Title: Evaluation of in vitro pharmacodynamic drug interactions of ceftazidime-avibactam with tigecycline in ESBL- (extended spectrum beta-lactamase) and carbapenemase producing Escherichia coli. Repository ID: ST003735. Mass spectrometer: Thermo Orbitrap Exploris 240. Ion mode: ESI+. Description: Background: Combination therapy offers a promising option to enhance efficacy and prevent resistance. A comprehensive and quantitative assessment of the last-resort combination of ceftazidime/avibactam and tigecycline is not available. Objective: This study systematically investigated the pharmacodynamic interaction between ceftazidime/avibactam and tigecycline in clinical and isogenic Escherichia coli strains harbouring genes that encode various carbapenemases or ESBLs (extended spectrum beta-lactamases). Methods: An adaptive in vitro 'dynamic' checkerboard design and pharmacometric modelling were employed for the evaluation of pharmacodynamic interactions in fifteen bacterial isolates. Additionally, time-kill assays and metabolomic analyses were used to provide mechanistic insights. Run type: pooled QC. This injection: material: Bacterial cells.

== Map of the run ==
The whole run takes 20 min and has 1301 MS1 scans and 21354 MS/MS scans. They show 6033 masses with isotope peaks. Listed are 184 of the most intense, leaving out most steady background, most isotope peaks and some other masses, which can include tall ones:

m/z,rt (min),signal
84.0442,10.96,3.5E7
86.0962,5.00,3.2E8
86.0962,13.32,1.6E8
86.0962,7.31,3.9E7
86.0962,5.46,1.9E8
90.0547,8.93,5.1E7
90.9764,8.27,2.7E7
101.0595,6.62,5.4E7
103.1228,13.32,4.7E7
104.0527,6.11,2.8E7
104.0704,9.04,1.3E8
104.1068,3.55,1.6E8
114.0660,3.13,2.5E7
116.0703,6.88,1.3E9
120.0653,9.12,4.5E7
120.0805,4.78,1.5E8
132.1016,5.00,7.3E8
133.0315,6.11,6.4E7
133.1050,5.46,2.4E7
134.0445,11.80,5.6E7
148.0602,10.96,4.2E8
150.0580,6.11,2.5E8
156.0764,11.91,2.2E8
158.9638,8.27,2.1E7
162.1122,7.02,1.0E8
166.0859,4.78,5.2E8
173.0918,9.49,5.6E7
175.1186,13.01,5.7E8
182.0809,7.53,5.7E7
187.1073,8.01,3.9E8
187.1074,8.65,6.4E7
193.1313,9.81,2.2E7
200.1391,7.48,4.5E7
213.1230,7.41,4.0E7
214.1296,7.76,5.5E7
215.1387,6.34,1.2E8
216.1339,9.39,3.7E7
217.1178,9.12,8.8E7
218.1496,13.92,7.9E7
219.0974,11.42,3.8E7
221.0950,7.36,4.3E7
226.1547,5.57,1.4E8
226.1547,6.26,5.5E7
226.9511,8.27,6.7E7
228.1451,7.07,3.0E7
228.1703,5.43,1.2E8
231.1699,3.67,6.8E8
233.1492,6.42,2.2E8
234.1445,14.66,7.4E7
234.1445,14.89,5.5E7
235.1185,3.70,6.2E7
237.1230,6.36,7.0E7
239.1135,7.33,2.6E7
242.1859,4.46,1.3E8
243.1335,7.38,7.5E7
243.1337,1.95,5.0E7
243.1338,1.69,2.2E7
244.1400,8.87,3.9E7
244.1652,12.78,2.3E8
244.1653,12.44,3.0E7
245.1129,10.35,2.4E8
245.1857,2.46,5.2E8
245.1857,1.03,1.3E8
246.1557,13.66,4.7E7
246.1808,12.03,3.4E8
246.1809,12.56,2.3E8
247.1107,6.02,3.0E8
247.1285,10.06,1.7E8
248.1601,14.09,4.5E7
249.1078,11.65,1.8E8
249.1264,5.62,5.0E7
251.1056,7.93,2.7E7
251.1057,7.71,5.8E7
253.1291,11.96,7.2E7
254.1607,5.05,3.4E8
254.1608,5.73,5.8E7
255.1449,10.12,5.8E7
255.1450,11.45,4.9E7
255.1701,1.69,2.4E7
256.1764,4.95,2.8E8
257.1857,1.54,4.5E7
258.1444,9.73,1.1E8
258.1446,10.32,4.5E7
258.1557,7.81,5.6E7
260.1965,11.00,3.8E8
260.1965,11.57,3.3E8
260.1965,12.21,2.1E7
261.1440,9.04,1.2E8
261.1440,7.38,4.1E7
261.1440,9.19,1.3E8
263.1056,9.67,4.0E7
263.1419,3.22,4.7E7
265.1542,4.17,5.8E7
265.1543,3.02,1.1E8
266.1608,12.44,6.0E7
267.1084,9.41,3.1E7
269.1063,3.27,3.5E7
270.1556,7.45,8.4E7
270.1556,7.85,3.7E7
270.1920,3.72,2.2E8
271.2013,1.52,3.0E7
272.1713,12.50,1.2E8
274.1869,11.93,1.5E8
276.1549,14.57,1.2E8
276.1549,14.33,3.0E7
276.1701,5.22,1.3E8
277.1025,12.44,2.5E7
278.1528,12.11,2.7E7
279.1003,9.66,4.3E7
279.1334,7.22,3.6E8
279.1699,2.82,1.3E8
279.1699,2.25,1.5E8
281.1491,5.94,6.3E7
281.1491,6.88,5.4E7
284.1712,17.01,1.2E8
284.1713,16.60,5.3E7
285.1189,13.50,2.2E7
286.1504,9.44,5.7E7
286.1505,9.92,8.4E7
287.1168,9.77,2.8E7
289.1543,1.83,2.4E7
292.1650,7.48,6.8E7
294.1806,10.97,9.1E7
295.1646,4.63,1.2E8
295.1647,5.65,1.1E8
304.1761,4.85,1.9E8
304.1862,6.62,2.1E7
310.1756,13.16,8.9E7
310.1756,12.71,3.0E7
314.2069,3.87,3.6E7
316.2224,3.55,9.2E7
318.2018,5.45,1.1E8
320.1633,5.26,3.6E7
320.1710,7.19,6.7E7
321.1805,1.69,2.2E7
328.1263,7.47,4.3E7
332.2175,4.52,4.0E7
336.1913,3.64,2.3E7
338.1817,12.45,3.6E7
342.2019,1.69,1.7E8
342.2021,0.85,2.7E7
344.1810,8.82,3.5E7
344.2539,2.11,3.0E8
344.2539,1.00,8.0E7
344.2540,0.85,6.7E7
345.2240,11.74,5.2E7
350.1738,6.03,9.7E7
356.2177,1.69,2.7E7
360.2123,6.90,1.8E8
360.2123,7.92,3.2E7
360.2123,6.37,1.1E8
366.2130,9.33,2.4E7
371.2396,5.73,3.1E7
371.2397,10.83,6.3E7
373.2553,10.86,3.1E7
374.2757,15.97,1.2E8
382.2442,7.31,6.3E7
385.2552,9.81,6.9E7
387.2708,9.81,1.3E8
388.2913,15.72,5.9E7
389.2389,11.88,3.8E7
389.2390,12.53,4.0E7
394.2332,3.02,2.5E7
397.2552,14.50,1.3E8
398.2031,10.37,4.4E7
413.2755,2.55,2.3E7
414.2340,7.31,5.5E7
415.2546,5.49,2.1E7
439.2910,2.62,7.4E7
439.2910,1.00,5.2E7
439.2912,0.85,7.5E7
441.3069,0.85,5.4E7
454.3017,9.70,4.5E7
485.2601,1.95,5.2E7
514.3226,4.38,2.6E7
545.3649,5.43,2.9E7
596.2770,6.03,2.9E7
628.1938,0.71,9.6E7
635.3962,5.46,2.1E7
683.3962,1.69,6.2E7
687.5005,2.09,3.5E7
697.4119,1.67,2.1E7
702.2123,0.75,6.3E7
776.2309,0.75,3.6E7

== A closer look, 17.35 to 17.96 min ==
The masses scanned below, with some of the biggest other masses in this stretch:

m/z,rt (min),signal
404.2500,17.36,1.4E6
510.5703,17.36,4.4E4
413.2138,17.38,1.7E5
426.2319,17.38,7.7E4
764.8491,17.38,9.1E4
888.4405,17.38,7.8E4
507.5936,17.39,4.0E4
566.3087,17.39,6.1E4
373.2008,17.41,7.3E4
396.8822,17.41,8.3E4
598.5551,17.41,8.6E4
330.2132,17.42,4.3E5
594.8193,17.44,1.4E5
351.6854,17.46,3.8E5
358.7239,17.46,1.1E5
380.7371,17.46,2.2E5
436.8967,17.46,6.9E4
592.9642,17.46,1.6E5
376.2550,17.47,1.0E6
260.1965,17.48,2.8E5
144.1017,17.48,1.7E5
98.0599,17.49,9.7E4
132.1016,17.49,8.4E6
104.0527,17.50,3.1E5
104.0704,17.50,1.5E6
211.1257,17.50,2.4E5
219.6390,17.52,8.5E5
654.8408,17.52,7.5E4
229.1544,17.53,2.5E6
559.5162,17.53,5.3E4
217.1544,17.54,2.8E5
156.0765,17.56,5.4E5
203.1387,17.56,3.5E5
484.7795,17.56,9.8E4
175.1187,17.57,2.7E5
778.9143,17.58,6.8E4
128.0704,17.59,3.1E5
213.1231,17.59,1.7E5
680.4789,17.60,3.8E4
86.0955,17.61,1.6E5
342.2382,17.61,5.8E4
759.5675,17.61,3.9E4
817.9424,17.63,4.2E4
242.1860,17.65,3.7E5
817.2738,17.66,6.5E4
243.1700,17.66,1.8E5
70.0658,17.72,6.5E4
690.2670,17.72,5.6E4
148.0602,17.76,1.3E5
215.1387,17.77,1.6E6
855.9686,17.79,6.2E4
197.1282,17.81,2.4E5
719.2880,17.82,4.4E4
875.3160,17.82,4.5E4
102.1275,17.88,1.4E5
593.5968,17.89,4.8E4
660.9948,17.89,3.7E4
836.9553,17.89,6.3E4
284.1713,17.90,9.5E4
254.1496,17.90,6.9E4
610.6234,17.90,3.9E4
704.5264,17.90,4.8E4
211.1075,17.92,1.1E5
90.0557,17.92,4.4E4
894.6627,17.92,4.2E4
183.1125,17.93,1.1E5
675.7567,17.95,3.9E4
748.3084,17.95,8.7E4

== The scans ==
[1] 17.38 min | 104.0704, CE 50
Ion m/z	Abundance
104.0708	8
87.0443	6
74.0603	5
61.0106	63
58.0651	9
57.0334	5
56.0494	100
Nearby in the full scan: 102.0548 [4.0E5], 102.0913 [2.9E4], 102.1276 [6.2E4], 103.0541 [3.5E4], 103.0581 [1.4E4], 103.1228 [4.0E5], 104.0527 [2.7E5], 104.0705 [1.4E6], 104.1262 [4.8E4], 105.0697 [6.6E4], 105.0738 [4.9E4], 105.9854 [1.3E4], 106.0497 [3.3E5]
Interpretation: Likely formula C4H9NO2 ([M+H]+, ion C4H10NO2+).
Candidates for C4H9NO2 [M+H]+, with the chance of each:
- (3-aminooxetan-3-yl)methanol, NC1(CO)COC1 0.11
- not listed 0.89

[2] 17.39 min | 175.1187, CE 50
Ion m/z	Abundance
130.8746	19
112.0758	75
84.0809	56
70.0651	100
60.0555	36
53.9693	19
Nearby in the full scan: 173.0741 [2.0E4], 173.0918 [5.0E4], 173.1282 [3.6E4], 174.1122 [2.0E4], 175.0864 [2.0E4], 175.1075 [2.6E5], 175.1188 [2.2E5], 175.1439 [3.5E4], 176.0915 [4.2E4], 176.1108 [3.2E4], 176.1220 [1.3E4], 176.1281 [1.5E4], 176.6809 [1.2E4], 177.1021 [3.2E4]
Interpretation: Likely Arginine, NC(N)=NCCCC(N)C(=O)O (C6H14N4O2, [M+H]+). Class: Carboxylic acids and derivatives. The spectrum may be mixed.
Candidates for C6H14N4O2 [M+H]+, with the chance of each:
- Arginine, NC(N)=NCCCC(N)C(=O)O 0.73
- not listed 0.27

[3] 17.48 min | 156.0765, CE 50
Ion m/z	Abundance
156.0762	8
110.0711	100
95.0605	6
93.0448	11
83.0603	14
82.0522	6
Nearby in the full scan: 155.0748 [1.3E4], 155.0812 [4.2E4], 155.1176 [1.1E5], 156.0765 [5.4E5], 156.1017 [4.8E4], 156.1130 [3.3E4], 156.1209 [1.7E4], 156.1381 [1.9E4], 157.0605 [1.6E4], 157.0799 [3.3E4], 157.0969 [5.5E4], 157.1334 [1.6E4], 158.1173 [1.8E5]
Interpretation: Level 2: histidine | C6H9N3O2 | [M+H]+ | c1(CC(N)C(=O)O)cnc[nH]1. Belongs to Organic acids and derivatives / Carboxylic acids and derivatives.

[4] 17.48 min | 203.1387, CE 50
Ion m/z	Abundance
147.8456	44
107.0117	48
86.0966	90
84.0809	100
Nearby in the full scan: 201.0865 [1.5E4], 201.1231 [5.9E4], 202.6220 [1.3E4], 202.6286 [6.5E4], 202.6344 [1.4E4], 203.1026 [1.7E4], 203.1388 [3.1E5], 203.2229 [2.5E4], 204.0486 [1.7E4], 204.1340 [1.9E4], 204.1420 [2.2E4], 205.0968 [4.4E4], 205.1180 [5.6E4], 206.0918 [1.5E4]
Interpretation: The ion is C9H19N2O3+.
Candidates for C9H18N2O3 [M+H]+, with the chance of each:
- H-ile-ala-oh, CCC(C)C(N)C(=O)NC(C)C(=O)O 0.07
- Leu-ala, CC(C)CC(N)C(=O)NC(C)C(=O)O 0.03
- not listed 0.90

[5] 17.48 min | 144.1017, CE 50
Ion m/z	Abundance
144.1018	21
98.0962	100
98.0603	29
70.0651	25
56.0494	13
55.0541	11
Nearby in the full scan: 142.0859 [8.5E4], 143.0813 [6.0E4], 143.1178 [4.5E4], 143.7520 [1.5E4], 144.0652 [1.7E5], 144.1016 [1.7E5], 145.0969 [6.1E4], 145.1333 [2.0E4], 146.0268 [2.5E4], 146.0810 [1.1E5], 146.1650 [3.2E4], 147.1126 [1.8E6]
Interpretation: The ion is C7H14NO2+. Class: Carboxylic acids and derivatives.

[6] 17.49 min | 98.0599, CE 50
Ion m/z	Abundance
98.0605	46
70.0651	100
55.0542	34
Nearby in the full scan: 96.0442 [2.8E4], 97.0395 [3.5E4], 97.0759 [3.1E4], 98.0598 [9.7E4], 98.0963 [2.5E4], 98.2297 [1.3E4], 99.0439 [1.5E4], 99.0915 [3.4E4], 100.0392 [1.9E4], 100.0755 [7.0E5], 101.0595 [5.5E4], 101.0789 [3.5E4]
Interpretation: The ion is C5H8NO+.
Candidates for C5H9NO2 [M+H-H2O]+, with the chance of each:
- Proline, O=C(O)C1CCCN1 0.18
- not listed 0.82

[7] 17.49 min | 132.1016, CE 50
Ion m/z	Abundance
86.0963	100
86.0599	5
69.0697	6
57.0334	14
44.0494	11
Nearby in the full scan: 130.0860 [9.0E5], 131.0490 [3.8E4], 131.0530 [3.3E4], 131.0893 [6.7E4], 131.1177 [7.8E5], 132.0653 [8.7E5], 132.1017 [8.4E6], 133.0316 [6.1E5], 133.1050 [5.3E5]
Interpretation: [M+H]+ of C6H13NO2. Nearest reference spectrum Leucine, CC(C)CC(N)C(=O)O; the fit is partial, so an isomer is as likely. Alternative with the same formula: Norleucine (CCCCC(N)C(=O)O). Compound class: Organic acids and derivatives > Carboxylic acids and derivatives.

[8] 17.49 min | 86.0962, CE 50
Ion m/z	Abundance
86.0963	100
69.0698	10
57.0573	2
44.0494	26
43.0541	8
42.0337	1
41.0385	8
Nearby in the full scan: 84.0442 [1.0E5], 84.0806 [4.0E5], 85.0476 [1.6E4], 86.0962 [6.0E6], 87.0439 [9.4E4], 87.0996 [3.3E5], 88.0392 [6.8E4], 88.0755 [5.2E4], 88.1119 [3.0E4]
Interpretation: The ion is C5H12N+. May be an in-source fragment.

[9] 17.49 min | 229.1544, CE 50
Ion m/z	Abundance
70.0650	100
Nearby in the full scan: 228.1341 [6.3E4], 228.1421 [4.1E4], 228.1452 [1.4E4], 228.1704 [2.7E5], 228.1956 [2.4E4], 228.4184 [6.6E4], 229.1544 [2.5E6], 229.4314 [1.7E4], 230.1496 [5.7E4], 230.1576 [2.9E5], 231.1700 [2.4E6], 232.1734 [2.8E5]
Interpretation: The ion is C11H21N2O3+.
Candidates for C11H20N2O3 [M+H]+, with the chance of each:
- Pro-ile, CCC(C)C(NC(=O)C1CCCN1)C(=O)O 0.11
- not listed 0.89

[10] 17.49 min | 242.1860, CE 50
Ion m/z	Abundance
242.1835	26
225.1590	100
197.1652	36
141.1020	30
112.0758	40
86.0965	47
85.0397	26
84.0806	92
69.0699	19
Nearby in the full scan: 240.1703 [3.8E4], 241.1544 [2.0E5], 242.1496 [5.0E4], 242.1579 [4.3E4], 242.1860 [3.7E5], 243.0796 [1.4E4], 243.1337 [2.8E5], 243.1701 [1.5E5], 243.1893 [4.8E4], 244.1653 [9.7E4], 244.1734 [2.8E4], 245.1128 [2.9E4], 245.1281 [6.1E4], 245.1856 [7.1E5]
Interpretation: The ion is C12H24N3O2+.

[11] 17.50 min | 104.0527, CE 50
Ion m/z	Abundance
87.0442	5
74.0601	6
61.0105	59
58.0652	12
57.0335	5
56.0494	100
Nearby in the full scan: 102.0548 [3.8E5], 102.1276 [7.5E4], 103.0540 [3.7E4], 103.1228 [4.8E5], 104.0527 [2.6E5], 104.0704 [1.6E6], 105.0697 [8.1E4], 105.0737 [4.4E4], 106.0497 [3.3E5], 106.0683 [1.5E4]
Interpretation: The ion is C4H10NS+. May be an in-source fragment.

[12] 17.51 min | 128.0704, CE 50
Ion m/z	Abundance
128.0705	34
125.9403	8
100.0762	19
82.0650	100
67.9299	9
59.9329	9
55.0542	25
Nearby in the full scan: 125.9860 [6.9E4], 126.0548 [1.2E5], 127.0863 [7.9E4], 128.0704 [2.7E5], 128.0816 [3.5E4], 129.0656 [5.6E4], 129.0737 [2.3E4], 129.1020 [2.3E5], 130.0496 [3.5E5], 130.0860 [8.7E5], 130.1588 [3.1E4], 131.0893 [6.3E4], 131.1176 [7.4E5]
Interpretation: The ion is C6H10NO2+.
Candidates, with the chance of each:
- O=C(O)C1=NCCCC1 as [M+H]+ 0.31
- Isoguvacine, O=C(O)C1=CCNCC1 as [M+H]+ 0.07
- O=C(O)C1CCC(O)CN1 as [M+H-H2O]+ 0.04
- 4-Methylene-proline, C=C1CNC(C(=O)O)C1 as [M+H]+ 0.04
- not listed 0.54

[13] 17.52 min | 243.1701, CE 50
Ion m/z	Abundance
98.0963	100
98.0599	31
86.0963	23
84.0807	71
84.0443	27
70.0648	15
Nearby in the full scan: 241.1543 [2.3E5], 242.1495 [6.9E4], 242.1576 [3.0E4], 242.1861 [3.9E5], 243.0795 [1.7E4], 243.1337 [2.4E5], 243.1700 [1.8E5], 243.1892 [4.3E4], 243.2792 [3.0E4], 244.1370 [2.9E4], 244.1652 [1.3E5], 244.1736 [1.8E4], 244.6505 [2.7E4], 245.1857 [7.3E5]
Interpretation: The ion is C12H23N2O3+.

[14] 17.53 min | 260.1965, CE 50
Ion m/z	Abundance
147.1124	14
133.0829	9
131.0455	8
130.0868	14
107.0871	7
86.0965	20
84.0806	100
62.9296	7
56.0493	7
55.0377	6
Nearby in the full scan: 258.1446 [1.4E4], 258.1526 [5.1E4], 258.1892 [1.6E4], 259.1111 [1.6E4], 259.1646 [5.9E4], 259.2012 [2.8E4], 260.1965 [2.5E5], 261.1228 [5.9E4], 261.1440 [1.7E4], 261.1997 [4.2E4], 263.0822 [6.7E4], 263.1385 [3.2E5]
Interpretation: Likely formula C12H25N3O3 ([M+H]+, ion C12H26N3O3+). Class: Carboxylic acids and derivatives.

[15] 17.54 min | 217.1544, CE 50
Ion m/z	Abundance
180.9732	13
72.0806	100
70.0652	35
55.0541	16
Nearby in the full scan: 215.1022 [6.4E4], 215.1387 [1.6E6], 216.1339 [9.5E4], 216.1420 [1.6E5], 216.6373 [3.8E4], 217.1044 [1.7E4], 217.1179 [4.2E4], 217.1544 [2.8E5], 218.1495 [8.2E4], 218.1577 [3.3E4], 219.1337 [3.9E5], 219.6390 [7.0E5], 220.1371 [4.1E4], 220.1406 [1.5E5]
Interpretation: Likely formula C10H20N2O3 ([M+H]+, ion C10H21N2O3+). Class: Carboxylic acids and derivatives.
Candidates for C10H20N2O3 [M+H]+, with the chance of each:
- Valylvaline, CC(C)C(N)C(=O)NC(C(=O)O)C(C)C 0.15
- not listed 0.85

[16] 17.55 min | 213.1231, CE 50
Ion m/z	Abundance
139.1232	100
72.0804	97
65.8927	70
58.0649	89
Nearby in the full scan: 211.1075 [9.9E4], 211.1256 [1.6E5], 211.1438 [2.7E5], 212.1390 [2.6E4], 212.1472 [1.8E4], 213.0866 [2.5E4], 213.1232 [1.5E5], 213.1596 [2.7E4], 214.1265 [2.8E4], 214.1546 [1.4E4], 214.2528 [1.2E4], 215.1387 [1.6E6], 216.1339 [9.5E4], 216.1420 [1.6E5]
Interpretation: The ion is C10H17N2O3+.

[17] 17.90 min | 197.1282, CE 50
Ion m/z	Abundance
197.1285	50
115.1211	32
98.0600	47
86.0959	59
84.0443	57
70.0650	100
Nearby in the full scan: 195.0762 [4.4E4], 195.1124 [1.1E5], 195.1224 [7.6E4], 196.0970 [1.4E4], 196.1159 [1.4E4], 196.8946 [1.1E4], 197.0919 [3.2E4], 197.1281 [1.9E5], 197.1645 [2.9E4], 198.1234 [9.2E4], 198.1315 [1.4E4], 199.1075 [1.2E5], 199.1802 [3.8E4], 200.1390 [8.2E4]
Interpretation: Likely formula C10H16N2O2 ([M+H]+, ion C10H17N2O2+).
Candidates for C10H16N2O2 [M+H]+, with the chance of each:
- Fasoracetam, O=C1CCC(C(=O)N2CCCCC2)N1 0.12
- not listed 0.88

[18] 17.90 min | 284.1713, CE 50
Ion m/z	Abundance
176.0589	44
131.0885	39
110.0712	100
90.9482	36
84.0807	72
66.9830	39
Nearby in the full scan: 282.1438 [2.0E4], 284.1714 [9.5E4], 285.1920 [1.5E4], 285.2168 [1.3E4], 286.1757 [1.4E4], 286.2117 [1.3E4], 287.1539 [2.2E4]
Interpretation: Ion formula probably C12H22N5O3+.
Candidates for C12H21N5O3 [M+H]+, with the chance of each:
- Histidinyl-Lysine, NCCCCC(NC(=O)C(N)Cc1c[nH]cn1)C(=O)O 0.46
- lysylhistidine, NCCCCC(N)C(=O)NC(Cc1cnc[nH]1)C(=O)O 0.05
- not listed 0.49

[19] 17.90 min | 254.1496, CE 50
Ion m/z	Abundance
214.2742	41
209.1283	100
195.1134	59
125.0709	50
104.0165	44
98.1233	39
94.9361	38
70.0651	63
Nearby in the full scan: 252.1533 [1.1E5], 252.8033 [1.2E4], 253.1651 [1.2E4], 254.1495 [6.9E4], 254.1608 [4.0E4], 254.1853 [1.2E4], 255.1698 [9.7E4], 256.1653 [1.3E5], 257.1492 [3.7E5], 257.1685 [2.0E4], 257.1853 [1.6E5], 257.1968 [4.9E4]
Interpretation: Losses from the precursor: CH3NO to 209.1283. Ion formula probably C12H20N3O3+.

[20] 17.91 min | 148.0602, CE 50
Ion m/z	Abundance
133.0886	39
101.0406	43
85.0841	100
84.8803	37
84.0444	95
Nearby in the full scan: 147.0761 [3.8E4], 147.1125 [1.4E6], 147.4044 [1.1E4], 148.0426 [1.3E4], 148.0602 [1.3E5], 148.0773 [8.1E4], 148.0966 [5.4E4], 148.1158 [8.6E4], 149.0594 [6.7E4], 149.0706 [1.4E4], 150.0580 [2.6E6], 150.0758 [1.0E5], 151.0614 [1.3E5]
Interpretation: Losses from the precursor: CH2O2 + H2O to 84.0444. Likely formula C5H9NO4 ([M+H]+, ion C5H10NO4+). Some main peaks are unassigned, so the spectrum may be mixed. The spectrum may be mixed.

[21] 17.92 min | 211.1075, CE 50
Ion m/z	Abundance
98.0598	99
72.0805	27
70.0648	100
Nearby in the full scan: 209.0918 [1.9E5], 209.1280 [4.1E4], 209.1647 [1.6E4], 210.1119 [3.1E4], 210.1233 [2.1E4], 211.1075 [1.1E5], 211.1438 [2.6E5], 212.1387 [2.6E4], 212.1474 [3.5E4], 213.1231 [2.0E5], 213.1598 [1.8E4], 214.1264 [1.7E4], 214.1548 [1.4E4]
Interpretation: Likely formula C10H14N2O3 ([M+H]+, ion C10H15N2O3+). The spectrum may be mixed.

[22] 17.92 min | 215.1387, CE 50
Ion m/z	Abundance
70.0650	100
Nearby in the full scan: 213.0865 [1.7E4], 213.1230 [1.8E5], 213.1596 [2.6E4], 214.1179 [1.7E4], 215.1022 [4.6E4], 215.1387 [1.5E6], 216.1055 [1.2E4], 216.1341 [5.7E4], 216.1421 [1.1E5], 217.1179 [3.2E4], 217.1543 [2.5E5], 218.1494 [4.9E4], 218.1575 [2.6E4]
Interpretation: Likely H-Pro-Val-OH, CC(C)C(NC(=O)C1CCCN1)C(=O)O or a close isomer (C10H18N2O3, [M+H]+). Class: Carboxylic acids and derivatives.

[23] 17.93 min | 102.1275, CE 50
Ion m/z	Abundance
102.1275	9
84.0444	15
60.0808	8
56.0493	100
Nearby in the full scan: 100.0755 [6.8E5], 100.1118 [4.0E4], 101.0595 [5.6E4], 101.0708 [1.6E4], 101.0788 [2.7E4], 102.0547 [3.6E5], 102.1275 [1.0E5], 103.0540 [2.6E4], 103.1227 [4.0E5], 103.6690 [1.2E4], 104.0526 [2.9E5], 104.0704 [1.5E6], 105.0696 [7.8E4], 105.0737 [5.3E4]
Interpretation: The ion is C6H16N+. The spectrum may be mixed.

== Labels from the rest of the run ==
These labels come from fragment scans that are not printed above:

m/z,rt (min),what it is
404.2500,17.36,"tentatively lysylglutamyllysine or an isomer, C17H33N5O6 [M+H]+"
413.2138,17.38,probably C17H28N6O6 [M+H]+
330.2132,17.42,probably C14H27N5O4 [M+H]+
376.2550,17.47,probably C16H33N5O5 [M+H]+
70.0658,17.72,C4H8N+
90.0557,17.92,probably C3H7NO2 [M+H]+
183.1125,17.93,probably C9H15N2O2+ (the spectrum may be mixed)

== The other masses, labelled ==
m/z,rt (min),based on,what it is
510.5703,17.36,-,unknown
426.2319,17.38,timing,probably [M+Na]+ of the molecule that gives 404.2500 (tentatively lysylglutamyllysine or an isomer)
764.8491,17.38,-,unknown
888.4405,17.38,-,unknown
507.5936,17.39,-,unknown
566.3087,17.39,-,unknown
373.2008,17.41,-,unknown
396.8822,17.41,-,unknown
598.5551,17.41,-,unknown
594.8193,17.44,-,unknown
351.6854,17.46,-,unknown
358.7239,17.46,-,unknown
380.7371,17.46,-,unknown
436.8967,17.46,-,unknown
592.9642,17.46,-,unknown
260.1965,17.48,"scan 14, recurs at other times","probably C12H25N3O3 [M+H]+ (perhaps background, or a peak's tail)"
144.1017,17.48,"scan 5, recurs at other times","C7H14NO2+ (perhaps background, or a peak's tail)"
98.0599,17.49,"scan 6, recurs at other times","C5H8NO+ (perhaps background, or a peak's tail)"
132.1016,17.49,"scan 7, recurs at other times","tentatively Leucine or an isomer, C6H13NO2 [M+H]+ (perhaps background, or a peak's tail)"
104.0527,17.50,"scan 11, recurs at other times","C4H10NS+ (perhaps background, or a peak's tail)"
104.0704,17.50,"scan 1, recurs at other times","probably C4H9NO2 [M+H]+ (perhaps background, or a peak's tail)"
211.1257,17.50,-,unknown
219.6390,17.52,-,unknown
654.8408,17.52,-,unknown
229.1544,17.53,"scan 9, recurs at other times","C11H21N2O3+ (perhaps background, or a peak's tail)"
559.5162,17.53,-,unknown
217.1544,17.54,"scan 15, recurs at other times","probably C10H20N2O3 [M+H]+ (perhaps background, or a peak's tail)"
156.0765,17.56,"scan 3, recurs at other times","putatively histidine, C6H9N3O2 [M+H]+ (perhaps background, or a peak's tail)"
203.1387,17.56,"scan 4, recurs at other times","C9H19N2O3+ (perhaps background, or a peak's tail)"
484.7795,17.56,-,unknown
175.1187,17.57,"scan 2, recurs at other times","likely Arginine, C6H14N4O2 [M+H]+ (the spectrum may be mixed) (perhaps background, or a peak's tail)"
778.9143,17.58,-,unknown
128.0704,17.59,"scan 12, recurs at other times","C6H10NO2+ (perhaps background, or a peak's tail)"
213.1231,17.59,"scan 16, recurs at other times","C10H17N2O3+ (perhaps background, or a peak's tail)"
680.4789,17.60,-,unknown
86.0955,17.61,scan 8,C5H12N+
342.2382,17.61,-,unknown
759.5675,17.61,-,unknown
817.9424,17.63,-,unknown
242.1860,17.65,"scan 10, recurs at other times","C12H24N3O2+ (perhaps background, or a peak's tail)"
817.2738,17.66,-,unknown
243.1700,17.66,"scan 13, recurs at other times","C12H23N2O3+ (perhaps background, or a peak's tail)"
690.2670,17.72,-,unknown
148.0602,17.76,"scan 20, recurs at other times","probably C5H9NO4 [M+H]+ (the spectrum may be mixed) (perhaps background, or a peak's tail)"
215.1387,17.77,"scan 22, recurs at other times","likely H-Pro-Val-OH or an isomer, C10H18N2O3 [M+H]+ (perhaps background, or a peak's tail)"
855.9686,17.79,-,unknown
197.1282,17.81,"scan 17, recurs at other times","probably C10H16N2O2 [M+H]+ (perhaps background, or a peak's tail)"
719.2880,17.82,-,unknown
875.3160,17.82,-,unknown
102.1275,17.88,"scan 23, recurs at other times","probably C6H16N+ (the spectrum may be mixed) (perhaps background, or a peak's tail)"
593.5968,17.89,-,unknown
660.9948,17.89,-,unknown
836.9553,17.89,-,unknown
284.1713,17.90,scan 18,tentatively C12H22N5O3+
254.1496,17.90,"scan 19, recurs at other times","tentatively C12H20N3O3+ (perhaps background, or a peak's tail)"
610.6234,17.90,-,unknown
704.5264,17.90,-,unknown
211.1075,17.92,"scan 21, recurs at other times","probably C10H14N2O3 [M+H]+ (the spectrum may be mixed) (perhaps background, or a peak's tail)"
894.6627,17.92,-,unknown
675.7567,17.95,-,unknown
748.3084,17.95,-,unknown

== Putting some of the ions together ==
- At 17.36 min, 2 masses probably come from one molecule, tentatively lysylglutamyllysine or an isomer (C17H33N5O6): 404.2500 [M+H]+ and 426.2319 [M+Na]+.